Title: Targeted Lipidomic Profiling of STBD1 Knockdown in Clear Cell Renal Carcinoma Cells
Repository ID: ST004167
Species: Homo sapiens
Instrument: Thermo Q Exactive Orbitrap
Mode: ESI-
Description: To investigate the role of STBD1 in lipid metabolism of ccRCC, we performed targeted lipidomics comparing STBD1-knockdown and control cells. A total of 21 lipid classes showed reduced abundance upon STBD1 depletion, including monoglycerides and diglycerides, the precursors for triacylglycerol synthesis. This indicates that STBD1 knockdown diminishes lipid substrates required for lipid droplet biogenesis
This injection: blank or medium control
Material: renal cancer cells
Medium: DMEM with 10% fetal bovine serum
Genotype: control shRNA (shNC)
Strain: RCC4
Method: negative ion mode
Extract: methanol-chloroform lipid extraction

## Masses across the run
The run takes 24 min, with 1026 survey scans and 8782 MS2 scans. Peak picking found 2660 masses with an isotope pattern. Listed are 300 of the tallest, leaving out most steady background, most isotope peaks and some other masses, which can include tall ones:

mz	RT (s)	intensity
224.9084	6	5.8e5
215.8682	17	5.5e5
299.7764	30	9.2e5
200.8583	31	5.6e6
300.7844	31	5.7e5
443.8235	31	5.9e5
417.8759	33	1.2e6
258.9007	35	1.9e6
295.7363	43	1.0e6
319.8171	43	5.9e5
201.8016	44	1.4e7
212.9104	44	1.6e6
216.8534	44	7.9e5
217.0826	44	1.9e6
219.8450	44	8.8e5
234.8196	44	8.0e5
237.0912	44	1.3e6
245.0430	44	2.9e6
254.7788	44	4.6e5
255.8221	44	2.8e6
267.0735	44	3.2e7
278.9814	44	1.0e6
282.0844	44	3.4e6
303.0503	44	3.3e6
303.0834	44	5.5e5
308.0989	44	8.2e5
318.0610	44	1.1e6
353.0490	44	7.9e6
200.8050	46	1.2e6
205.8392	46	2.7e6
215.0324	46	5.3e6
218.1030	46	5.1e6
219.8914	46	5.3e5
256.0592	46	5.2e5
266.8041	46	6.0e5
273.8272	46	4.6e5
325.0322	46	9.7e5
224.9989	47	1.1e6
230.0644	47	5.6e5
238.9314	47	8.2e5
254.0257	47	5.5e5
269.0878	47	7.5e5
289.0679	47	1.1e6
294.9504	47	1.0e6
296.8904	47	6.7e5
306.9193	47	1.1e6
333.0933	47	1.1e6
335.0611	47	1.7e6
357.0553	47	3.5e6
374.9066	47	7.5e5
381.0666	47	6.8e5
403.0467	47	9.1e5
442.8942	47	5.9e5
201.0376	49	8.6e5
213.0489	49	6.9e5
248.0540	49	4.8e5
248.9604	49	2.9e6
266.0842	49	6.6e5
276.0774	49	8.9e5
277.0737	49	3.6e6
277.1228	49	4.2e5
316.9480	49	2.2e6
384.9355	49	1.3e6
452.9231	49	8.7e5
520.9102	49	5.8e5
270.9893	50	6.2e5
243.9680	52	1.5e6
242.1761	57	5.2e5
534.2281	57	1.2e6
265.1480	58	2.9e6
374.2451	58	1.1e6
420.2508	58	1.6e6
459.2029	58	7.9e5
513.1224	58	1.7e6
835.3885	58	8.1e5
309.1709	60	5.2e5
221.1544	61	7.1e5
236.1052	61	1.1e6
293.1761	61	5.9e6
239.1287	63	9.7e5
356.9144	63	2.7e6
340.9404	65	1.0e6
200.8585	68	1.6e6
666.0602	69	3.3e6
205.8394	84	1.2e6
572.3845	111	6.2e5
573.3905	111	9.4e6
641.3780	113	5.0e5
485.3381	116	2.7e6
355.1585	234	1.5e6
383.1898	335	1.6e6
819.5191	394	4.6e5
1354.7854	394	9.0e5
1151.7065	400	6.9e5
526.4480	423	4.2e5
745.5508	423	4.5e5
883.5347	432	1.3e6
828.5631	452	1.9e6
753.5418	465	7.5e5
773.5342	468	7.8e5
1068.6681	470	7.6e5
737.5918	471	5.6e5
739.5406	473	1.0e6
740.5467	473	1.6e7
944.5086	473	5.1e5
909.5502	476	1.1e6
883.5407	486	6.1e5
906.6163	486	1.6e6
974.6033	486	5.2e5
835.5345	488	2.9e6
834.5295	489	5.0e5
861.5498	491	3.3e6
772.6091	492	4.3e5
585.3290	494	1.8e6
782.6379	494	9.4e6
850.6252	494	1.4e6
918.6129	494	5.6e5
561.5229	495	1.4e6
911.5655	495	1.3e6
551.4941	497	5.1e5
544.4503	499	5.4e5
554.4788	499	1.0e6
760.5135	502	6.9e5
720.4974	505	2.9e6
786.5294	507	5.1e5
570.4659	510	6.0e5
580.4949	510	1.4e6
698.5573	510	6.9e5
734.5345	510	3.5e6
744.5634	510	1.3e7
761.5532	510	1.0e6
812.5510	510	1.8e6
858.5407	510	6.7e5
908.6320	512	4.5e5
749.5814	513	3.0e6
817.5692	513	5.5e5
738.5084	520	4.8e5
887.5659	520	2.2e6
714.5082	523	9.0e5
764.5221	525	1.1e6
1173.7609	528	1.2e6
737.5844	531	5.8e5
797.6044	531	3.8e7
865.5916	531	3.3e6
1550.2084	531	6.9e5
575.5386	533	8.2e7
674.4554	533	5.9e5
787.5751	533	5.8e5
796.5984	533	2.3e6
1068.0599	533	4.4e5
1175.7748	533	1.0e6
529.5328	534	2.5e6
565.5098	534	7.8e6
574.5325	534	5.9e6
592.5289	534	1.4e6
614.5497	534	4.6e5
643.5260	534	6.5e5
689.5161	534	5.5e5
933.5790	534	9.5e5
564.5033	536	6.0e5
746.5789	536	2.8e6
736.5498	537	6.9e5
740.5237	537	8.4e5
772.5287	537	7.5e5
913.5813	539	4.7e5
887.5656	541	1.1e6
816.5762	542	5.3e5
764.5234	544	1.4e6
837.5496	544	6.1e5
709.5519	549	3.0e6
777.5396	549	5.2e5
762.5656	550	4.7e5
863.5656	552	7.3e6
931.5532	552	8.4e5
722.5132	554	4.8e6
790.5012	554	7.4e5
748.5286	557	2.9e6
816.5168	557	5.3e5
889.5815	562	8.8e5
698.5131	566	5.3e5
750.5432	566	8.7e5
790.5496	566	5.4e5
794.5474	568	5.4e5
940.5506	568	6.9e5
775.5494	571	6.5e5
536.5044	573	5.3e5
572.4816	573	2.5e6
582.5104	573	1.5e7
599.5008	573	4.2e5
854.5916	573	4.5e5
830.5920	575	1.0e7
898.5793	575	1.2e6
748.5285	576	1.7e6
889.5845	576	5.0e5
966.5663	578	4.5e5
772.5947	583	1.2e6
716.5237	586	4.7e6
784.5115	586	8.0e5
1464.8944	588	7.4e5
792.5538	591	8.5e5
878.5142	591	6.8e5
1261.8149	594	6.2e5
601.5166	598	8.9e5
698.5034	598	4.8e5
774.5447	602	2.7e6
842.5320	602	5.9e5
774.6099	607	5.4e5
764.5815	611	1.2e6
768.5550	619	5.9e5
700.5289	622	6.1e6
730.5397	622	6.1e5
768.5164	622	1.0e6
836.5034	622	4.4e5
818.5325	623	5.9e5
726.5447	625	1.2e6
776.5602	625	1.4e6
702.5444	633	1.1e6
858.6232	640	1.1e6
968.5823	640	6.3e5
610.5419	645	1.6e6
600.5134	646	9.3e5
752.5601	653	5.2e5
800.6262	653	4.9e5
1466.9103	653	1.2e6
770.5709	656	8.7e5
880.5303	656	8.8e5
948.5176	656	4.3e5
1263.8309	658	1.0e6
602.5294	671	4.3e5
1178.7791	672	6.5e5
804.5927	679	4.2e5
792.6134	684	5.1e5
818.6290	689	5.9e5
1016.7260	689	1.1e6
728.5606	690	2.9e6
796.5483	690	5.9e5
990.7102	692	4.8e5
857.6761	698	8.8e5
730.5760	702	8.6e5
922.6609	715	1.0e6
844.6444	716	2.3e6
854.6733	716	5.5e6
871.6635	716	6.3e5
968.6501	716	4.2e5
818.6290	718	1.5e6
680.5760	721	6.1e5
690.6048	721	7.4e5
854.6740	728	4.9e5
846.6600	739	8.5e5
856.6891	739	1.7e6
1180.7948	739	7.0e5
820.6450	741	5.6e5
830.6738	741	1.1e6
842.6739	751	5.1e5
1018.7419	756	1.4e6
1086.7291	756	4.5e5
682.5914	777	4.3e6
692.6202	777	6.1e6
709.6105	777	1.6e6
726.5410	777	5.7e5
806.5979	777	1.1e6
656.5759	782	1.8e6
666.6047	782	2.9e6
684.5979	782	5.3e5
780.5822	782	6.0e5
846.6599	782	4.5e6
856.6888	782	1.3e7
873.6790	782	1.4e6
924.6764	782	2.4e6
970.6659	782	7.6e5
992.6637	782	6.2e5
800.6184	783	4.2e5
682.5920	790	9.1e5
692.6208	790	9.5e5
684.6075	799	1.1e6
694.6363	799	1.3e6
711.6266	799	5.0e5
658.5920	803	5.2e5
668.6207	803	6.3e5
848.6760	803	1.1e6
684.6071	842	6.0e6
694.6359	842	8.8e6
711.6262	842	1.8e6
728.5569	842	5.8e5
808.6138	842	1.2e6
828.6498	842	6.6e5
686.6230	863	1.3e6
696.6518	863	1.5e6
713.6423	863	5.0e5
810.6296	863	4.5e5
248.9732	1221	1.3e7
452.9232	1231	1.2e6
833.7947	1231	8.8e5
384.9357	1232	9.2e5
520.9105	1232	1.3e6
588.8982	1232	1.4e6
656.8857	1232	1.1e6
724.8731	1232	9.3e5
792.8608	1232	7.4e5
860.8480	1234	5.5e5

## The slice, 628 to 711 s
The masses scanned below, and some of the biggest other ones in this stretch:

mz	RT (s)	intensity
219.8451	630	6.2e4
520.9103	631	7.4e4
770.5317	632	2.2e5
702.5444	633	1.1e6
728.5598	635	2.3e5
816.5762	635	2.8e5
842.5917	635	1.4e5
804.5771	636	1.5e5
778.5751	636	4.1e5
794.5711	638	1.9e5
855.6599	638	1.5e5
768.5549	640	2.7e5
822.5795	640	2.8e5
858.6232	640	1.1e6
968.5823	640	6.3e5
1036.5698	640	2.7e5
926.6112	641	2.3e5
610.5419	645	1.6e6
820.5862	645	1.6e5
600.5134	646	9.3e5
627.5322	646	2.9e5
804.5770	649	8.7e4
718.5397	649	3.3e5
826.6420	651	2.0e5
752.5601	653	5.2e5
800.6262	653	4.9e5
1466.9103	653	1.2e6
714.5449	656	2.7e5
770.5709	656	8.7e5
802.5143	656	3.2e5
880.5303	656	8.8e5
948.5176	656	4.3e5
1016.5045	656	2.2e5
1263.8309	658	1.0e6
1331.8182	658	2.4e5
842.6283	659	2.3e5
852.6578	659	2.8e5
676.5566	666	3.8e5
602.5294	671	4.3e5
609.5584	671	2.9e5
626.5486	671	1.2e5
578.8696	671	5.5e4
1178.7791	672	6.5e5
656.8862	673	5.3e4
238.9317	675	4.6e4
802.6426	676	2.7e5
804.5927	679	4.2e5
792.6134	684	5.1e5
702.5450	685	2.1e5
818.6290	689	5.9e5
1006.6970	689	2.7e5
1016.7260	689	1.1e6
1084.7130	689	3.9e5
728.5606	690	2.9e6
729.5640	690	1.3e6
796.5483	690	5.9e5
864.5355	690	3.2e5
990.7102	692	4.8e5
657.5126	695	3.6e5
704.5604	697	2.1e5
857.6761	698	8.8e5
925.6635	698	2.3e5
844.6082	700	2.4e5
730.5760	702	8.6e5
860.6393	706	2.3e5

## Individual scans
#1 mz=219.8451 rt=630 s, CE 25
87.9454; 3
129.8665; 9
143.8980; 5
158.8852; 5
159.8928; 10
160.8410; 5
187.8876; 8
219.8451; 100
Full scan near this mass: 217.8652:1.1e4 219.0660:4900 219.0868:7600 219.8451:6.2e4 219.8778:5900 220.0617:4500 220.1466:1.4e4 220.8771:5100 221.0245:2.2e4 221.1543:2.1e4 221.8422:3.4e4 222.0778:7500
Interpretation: Reads as inorganic or metal-containing ion.

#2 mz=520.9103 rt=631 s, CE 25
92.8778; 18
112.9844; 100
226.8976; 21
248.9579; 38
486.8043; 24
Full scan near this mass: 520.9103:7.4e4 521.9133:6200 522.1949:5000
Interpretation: Reads as inorganic or metal-containing ion.

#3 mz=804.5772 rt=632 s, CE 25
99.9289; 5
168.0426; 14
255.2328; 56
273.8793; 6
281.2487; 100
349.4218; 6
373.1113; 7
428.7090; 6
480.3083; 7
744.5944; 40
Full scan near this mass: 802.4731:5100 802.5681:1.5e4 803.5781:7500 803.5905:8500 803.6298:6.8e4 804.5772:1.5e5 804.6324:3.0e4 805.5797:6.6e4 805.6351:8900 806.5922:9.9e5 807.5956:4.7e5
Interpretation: Lipid PC 34:1 (C42H82NO8P, [M+HCOO]-); chains and positions are not fixed.
Peak formulas, by exact mass: m/z 480.3083 C23H47NO7P-; m/z 281.2487 C18H33O2-; m/z 255.2328 C16H31O2-; m/z 168.0426 C4H11NO4P-

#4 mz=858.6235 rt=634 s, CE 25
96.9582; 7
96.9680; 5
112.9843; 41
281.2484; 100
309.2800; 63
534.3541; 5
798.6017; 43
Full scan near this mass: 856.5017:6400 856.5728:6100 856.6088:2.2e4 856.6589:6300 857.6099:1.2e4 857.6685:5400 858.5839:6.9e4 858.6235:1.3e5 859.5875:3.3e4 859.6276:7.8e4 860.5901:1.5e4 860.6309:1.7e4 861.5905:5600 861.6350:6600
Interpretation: phosphatidylcholine; PC 18:1_20:1; C46H88NO8P; [M+HCOO]-. Chain lengths come from the fragments; sn-positions and double-bond positions are open.
Peak formulas, by exact mass: m/z 798.6017 C45H85NO8P-; m/z 309.2800 C20H37O2-; m/z 281.2484 C18H33O2-

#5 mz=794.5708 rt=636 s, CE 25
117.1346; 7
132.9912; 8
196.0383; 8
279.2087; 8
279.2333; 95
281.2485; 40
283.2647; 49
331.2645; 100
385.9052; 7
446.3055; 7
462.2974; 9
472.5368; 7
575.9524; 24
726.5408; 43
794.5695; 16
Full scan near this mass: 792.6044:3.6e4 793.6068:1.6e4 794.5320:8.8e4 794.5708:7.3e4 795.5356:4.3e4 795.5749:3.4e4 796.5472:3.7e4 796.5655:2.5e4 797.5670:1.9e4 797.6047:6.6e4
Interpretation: Ion C45H81NO8P-, likely [M-H]- of C45H82NO8P; structure open. Likely class: Glycerophospholipids.
Peak formulas, by exact mass: m/z 794.5695 precursor; m/z 462.2974 C23H45NO6P-; m/z 331.2645 C22H35O2-; m/z 283.2647 C18H35O2-; m/z 281.2485 C18H33O2-; m/z 279.2333 C18H31O2-; m/z 279.2087 C14H32O3P-; m/z 196.0383 C5H11NO5P-

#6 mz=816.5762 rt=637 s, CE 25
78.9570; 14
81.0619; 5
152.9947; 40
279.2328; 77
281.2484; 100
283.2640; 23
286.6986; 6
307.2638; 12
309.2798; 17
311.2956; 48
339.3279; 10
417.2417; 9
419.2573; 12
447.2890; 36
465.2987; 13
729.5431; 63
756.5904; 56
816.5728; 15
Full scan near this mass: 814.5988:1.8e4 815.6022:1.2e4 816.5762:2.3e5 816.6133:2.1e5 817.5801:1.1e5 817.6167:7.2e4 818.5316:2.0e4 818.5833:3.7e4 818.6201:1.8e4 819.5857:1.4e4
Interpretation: Fragments are those of a phosphatidylserine. Mass fits PS 38:1, C44H84NO10P, as [M-H]-.
Peak formulas, by exact mass: m/z 816.5728 precursor; m/z 729.5431 C41H78O8P-; m/z 465.2987 C23H46O7P-; m/z 419.2573 C21H40O6P-; m/z 417.2417 C21H38O6P-; m/z 311.2956 C20H39O2-; m/z 309.2798 C20H37O2-; m/z 307.2638 C20H35O2-; m/z 283.2640 C18H35O2-; m/z 281.2484 C18H33O2-; m/z 279.2328 C18H31O2-

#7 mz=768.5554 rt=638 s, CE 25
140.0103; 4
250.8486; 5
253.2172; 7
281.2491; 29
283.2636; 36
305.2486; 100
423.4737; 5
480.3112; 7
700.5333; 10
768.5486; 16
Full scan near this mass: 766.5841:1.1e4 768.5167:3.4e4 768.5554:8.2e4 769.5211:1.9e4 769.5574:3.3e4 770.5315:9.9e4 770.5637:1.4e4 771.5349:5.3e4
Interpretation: Lipid: PE 18:0_20:3 (C43H80NO8P, [M-H]-). Double-bond positions are not determined.
Peak formulas, by exact mass: m/z 768.5486 precursor; m/z 305.2486 C20H33O2-; m/z 283.2636 C18H35O2-; m/z 281.2491 C18H33O2-; m/z 253.2172 C16H29O2-

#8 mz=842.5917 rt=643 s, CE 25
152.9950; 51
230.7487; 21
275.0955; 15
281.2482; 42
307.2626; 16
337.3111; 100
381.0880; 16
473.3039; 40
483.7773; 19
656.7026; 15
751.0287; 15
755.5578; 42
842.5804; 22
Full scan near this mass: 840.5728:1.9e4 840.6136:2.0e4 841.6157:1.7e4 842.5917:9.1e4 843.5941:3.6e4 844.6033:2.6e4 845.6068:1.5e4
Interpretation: The fragments point to phosphatidylserine: PS 18:1_22:1, C46H86NO10P, [M-H]-.
Peak formulas, by exact mass: m/z 755.5578 C43H80O8P-; m/z 473.3039 C25H46O6P-; m/z 337.3111 C22H41O2-; m/z 281.2482 C18H33O2-; m/z 275.0955 C18H13NO2-•; m/z 152.9950 C3H6O5P-

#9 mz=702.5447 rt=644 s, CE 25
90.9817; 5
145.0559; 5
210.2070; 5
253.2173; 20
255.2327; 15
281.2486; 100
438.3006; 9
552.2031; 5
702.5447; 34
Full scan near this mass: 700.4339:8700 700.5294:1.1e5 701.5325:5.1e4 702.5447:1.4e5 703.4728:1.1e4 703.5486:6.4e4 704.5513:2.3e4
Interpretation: Ion C39H77NO7P-, likely [M-H]- of C39H78NO7P; structure open.
Peak formulas, by exact mass: m/z 702.5447 precursor; m/z 281.2486 C18H33O2-; m/z 255.2327 C16H31O2-; m/z 253.2173 C16H29O2-

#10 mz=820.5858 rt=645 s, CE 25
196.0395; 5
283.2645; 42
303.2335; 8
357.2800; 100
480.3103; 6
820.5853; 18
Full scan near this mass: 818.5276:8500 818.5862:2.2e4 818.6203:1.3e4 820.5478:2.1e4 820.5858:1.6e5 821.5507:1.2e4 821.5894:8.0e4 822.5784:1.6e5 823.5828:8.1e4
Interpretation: Ion C47H83NO8P-, likely [M-H]- of C47H84NO8P; structure open.
Peak formulas, by exact mass: m/z 820.5853 precursor; m/z 480.3103 C23H47NO7P-; m/z 357.2800 C24H37O2-; m/z 303.2335 C20H31O2-; m/z 283.2645 C18H35O2-

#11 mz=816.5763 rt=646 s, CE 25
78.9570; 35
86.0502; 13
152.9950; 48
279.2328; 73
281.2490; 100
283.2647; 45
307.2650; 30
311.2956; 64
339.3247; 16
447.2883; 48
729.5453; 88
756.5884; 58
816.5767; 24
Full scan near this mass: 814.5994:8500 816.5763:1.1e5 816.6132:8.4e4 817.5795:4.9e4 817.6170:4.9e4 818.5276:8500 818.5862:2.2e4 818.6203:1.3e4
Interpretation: Lipid: PS 18:1_20:0 (C44H84NO10P, [M-H]-).
Peak formulas, by exact mass: m/z 816.5767 precursor; m/z 729.5453 C41H78O8P-; m/z 447.2883 C23H44O6P-; m/z 311.2956 C20H39O2-; m/z 307.2650 C20H35O2-; m/z 283.2647 C18H35O2-; m/z 281.2490 C18H33O2-; m/z 279.2328 C18H31O2-; m/z 152.9950 C3H6O5P-

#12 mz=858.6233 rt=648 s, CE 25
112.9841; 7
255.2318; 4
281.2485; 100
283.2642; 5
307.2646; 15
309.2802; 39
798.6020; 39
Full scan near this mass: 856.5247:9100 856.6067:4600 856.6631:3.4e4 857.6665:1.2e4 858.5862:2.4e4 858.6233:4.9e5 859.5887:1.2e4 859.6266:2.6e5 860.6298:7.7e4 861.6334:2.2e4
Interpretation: Lipid: PC 18:1_20:1 (C46H88NO8P, [M+HCOO]-). Chain lengths come from the fragments; sn-positions and double-bond positions are open.
Peak formulas, by exact mass: m/z 798.6020 C45H85NO8P-; m/z 309.2802 C20H37O2-; m/z 307.2646 C20H35O2-; m/z 283.2642 C18H35O2-; m/z 281.2485 C18H33O2-

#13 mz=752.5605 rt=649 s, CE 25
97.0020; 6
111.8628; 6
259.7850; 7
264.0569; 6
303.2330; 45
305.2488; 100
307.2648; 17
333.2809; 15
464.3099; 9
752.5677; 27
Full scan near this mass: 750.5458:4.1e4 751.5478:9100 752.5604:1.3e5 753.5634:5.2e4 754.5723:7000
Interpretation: Ion C43H79NO7P-, likely [M-H]- of C43H80NO7P; structure open. Likely class: Glycerophospholipids.
Peak formulas, by exact mass: m/z 752.5677 precursor; m/z 307.2648 C20H35O2-; m/z 305.2488 C20H33O2-; m/z 303.2330 C20H31O2-

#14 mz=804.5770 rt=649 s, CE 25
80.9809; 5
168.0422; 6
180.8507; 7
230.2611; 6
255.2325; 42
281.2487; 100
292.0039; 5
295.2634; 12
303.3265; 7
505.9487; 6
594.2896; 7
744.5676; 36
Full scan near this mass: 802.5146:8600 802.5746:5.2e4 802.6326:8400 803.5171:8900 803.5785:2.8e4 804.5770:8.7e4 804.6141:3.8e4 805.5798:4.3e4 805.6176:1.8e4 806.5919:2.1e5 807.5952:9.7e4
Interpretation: Lipid PC 34:1 (C42H82NO8P, [M+HCOO]-); chains and positions are not fixed.
Peak formulas, by exact mass: m/z 295.2634 C19H35O2-; m/z 281.2487 C18H33O2-; m/z 255.2325 C16H31O2-; m/z 168.0422 C4H11NO4P-

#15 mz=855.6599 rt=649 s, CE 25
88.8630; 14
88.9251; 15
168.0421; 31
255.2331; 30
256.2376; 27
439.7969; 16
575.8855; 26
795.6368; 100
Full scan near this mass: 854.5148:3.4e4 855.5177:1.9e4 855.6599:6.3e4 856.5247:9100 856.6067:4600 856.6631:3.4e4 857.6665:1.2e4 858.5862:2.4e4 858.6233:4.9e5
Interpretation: [M+HCOO]- of SM 42:3;O2, C47H91N2O6P (rule-based lipid annotation).
Peak formulas, by exact mass: m/z 795.6368 C46H88N2O6P-; m/z 255.2331 C16H31O2-; m/z 168.0421 C4H11NO4P-

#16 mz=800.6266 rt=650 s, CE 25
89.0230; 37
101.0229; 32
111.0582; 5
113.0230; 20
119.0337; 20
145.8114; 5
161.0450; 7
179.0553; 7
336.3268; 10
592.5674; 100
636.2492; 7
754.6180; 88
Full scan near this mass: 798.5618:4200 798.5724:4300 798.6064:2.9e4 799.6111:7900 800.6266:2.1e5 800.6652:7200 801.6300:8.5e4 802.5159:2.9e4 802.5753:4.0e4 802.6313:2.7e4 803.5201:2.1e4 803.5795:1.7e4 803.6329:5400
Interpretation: Ion C45H86NO10-, likely [M+HCOO]- of C44H85NO8; structure open.
Peak formulas, by exact mass: m/z 754.6180 C44H84NO8-; m/z 592.5674 C38H74NO3-; m/z 336.3268 C22H42NO-; m/z 179.0553 C6H11O6-; m/z 161.0450 C6H9O5-

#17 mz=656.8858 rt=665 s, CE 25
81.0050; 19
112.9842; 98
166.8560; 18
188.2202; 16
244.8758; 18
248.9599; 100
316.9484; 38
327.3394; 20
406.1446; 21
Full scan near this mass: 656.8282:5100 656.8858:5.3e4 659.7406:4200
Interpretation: Probably not a sample metabolite as such: salt cluster ion, C10O10F15Na4-.

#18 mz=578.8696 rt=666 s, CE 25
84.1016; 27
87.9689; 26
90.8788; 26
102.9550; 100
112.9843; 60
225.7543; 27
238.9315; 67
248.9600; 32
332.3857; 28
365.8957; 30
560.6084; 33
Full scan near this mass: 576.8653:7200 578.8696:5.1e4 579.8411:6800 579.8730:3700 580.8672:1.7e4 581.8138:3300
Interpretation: Reads as inorganic or metal-containing ion.

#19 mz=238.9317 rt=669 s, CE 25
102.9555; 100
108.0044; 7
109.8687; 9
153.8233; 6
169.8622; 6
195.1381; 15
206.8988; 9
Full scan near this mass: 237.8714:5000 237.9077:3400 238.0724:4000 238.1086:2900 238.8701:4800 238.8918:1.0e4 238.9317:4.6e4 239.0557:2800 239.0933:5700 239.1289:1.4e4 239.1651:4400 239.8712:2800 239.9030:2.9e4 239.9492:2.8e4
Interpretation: Reads as inorganic or metal-containing ion.

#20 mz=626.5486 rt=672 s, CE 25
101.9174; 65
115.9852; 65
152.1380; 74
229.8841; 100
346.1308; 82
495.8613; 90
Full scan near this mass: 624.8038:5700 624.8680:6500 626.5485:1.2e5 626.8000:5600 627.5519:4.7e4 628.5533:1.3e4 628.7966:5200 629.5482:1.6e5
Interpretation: Reads as inorganic or metal-containing ion.

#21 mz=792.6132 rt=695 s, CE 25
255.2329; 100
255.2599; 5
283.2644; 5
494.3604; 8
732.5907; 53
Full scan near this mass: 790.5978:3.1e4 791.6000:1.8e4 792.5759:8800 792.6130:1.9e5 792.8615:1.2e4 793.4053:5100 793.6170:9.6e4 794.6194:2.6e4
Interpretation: Tentatively the lipid PC O-34:0 (C42H86NO7P, [M+HCOO]-).
Peak formulas, by exact mass: m/z 732.5907 C41H83NO7P-; m/z 494.3604 C25H53NO6P-; m/z 283.2644 C18H35O2-; m/z 255.2329 C16H31O2-

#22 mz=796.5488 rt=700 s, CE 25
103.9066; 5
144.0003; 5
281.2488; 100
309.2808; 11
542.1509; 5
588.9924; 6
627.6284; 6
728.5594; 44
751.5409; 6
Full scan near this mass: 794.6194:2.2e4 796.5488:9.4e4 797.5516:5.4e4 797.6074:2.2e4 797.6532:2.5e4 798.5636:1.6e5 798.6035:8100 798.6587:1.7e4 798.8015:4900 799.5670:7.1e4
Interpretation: Likely the lipid PE O-36:2 (C41H80NO7P, [M-H+HCOONa]-). This ion alone may not settle the call.
Peak formulas, by exact mass: m/z 728.5594 C41H79NO7P-; m/z 281.2488 C18H33O2-

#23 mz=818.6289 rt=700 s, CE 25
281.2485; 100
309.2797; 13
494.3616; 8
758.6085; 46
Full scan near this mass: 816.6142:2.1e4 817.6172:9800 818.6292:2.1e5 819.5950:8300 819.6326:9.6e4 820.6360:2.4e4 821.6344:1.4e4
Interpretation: Tentatively the lipid PC O-36:1 (C44H88NO7P, [M+HCOO]-).
Peak formulas, by exact mass: m/z 758.6085 C43H85NO7P-; m/z 494.3616 C25H53NO6P-; m/z 309.2797 C20H37O2-; m/z 281.2485 C18H33O2-

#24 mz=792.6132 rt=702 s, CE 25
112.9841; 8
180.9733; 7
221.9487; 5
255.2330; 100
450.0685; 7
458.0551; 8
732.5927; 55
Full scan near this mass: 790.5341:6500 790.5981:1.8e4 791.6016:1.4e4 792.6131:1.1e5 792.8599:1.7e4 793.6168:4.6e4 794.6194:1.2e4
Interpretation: Ion formula probably C43H87NO9P-. Likely class: Glycerophospholipids.
Peak formulas, by exact mass: m/z 732.5927 C41H83NO7P-; m/z 255.2330 C16H31O2-

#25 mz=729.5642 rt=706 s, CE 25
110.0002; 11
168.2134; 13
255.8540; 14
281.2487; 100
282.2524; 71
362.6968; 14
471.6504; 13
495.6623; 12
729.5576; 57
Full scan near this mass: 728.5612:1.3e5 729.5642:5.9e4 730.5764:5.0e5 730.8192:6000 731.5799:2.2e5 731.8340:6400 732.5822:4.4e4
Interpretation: Composition C41H79NO7P-; not identified further. The selected precursor is its M+1 isotope peak.

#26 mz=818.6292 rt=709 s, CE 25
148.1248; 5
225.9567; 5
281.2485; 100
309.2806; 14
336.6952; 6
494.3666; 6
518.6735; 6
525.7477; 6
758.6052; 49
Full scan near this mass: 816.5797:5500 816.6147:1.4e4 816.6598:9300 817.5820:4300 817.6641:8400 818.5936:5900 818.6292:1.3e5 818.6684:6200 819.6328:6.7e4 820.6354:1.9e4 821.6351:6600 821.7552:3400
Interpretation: Tentatively the lipid PC O-36:1 (C44H88NO7P, [M+HCOO]-).
Peak formulas, by exact mass: m/z 758.6052 C43H85NO7P-; m/z 309.2806 C20H37O2-; m/z 281.2485 C18H33O2-

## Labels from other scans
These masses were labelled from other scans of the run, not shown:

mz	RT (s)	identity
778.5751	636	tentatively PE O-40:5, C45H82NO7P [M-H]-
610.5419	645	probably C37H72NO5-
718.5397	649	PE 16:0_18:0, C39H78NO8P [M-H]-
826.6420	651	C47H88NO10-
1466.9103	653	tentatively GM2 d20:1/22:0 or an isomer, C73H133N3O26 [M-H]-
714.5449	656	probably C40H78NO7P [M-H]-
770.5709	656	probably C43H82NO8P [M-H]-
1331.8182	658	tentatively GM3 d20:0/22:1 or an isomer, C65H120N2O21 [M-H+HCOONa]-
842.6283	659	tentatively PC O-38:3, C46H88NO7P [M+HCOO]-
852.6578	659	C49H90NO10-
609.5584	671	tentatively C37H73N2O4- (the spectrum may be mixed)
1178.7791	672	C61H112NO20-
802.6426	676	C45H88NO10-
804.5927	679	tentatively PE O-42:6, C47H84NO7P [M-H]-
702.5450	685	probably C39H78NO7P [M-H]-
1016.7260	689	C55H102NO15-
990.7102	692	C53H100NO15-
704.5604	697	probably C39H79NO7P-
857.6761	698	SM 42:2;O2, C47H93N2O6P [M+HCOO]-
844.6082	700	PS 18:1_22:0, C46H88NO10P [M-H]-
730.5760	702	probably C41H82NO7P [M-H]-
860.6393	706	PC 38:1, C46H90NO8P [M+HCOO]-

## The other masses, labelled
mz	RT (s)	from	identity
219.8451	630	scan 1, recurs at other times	probably an inorganic or metal-containing ion (perhaps background, or a peak's tail)
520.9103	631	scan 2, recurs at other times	probably an inorganic or metal-containing ion (perhaps background, or a peak's tail)
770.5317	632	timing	probably [M-H+HCOONa]- of the molecule that gives 702.5444 (C39H78NO7P)
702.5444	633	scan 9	probably C39H78NO7P [M-H]-
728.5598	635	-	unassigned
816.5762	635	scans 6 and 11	PS 38:1, C44H84NO10P [M-H]-
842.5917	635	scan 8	PS 18:1_22:1, C46H86NO10P [M-H]-
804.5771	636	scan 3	PC 34:1, C42H82NO8P [M+HCOO]-
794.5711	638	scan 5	probably C45H82NO8P [M-H]-
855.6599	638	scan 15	SM 42:3;O2, C47H91N2O6P [M+HCOO]-
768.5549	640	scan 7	PE 18:0_20:3, C43H80NO8P [M-H]-
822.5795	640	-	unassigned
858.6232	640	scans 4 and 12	PC 18:1_20:1, C46H88NO8P [M+HCOO]-
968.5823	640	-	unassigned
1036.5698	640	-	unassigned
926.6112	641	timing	probably [M+HCOO+HCOONa]- of the molecule that gives 858.6232 (PC 18:1_20:1)
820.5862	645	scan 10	probably C47H84NO8P [M-H]-
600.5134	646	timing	probably [M+Cl]- of the molecule that gives 610.5419 (C36H71NO3)
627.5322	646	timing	probably [M+NO3]- of the molecule that gives 610.5419 (C36H71NO3)
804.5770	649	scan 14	PC 34:1, C42H82NO8P [M+HCOO]-
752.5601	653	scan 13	probably C43H80NO7P [M-H]-
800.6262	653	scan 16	probably C44H85NO8 [M+HCOO]-
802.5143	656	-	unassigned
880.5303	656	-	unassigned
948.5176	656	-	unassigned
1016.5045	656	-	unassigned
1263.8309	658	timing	probably [M-H]- of the molecule that gives 1331.8182 (tentatively GM3 d20:0/22:1 or an isomer)
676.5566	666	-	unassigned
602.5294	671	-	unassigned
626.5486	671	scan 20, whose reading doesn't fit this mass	unassigned
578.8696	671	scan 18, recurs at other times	probably an inorganic or metal-containing ion (perhaps background, or a peak's tail)
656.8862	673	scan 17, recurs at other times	probably a salt cluster ion (perhaps background, or a peak's tail)
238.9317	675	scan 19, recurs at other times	probably an inorganic or metal-containing ion (perhaps background, or a peak's tail)
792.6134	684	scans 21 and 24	tentatively PC O-34:0, C42H86NO7P [M+HCOO]-
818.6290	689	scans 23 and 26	tentatively PC O-36:1, C44H88NO7P [M+HCOO]-
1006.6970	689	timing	probably [M+Cl]- of the molecule that gives 1016.7260 (C54H101NO13)
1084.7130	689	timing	probably [M+HCOO+HCOONa]- of the molecule that gives 1016.7260 (C54H101NO13)
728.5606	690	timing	probably [M-H]- of the molecule that gives 796.5483 (likely PE O-36:2)
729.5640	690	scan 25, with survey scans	probably an isotope peak of 728.5606
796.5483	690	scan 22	likely PE O-36:2, C41H80NO7P [M-H+HCOONa]-
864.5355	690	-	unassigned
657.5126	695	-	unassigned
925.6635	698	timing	probably [M+HCOO+HCOONa]- of the molecule that gives 857.6761 (SM 42:2;O2)

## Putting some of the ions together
- At 633 s, 2 masses probably come from one molecule, C39H78NO7P: 702.5444 [M-H]- and 770.5317 [M-H+HCOONa]-.
- At 640 s, 2 masses probably come from one molecule, PC 18:1_20:1 (C46H88NO8P): 858.6232 [M+HCOO]- and 926.6112 [M+HCOO+HCOONa]-.
- At 645 s, 3 masses probably come from one molecule, C36H71NO3: 610.5419 [M+HCOO]-, 600.5134 [M+Cl]- and 627.5322 [M+NO3]-.
- At 658 s, 2 masses probably come from one molecule, tentatively GM3 d20:0/22:1 or an isomer (C65H120N2O21): 1331.8182 [M-H+HCOONa]- and 1263.8309 [M-H]-.
- At 689 s, 3 masses probably come from one molecule, C54H101NO13: 1016.7260 [M+HCOO]-, 1006.6970 [M+Cl]- and 1084.7130 [M+HCOO+HCOONa]-.
- At 690 s, 2 masses probably come from one molecule, likely PE O-36:2 (C41H80NO7P): 796.5483 [M-H+HCOONa]- and 728.5606 [M-H]-.
- At 698 s, 2 masses probably come from one molecule, SM 42:2;O2 (C47H93N2O6P): 857.6761 [M+HCOO]- and 925.6635 [M+HCOO+HCOONa]-.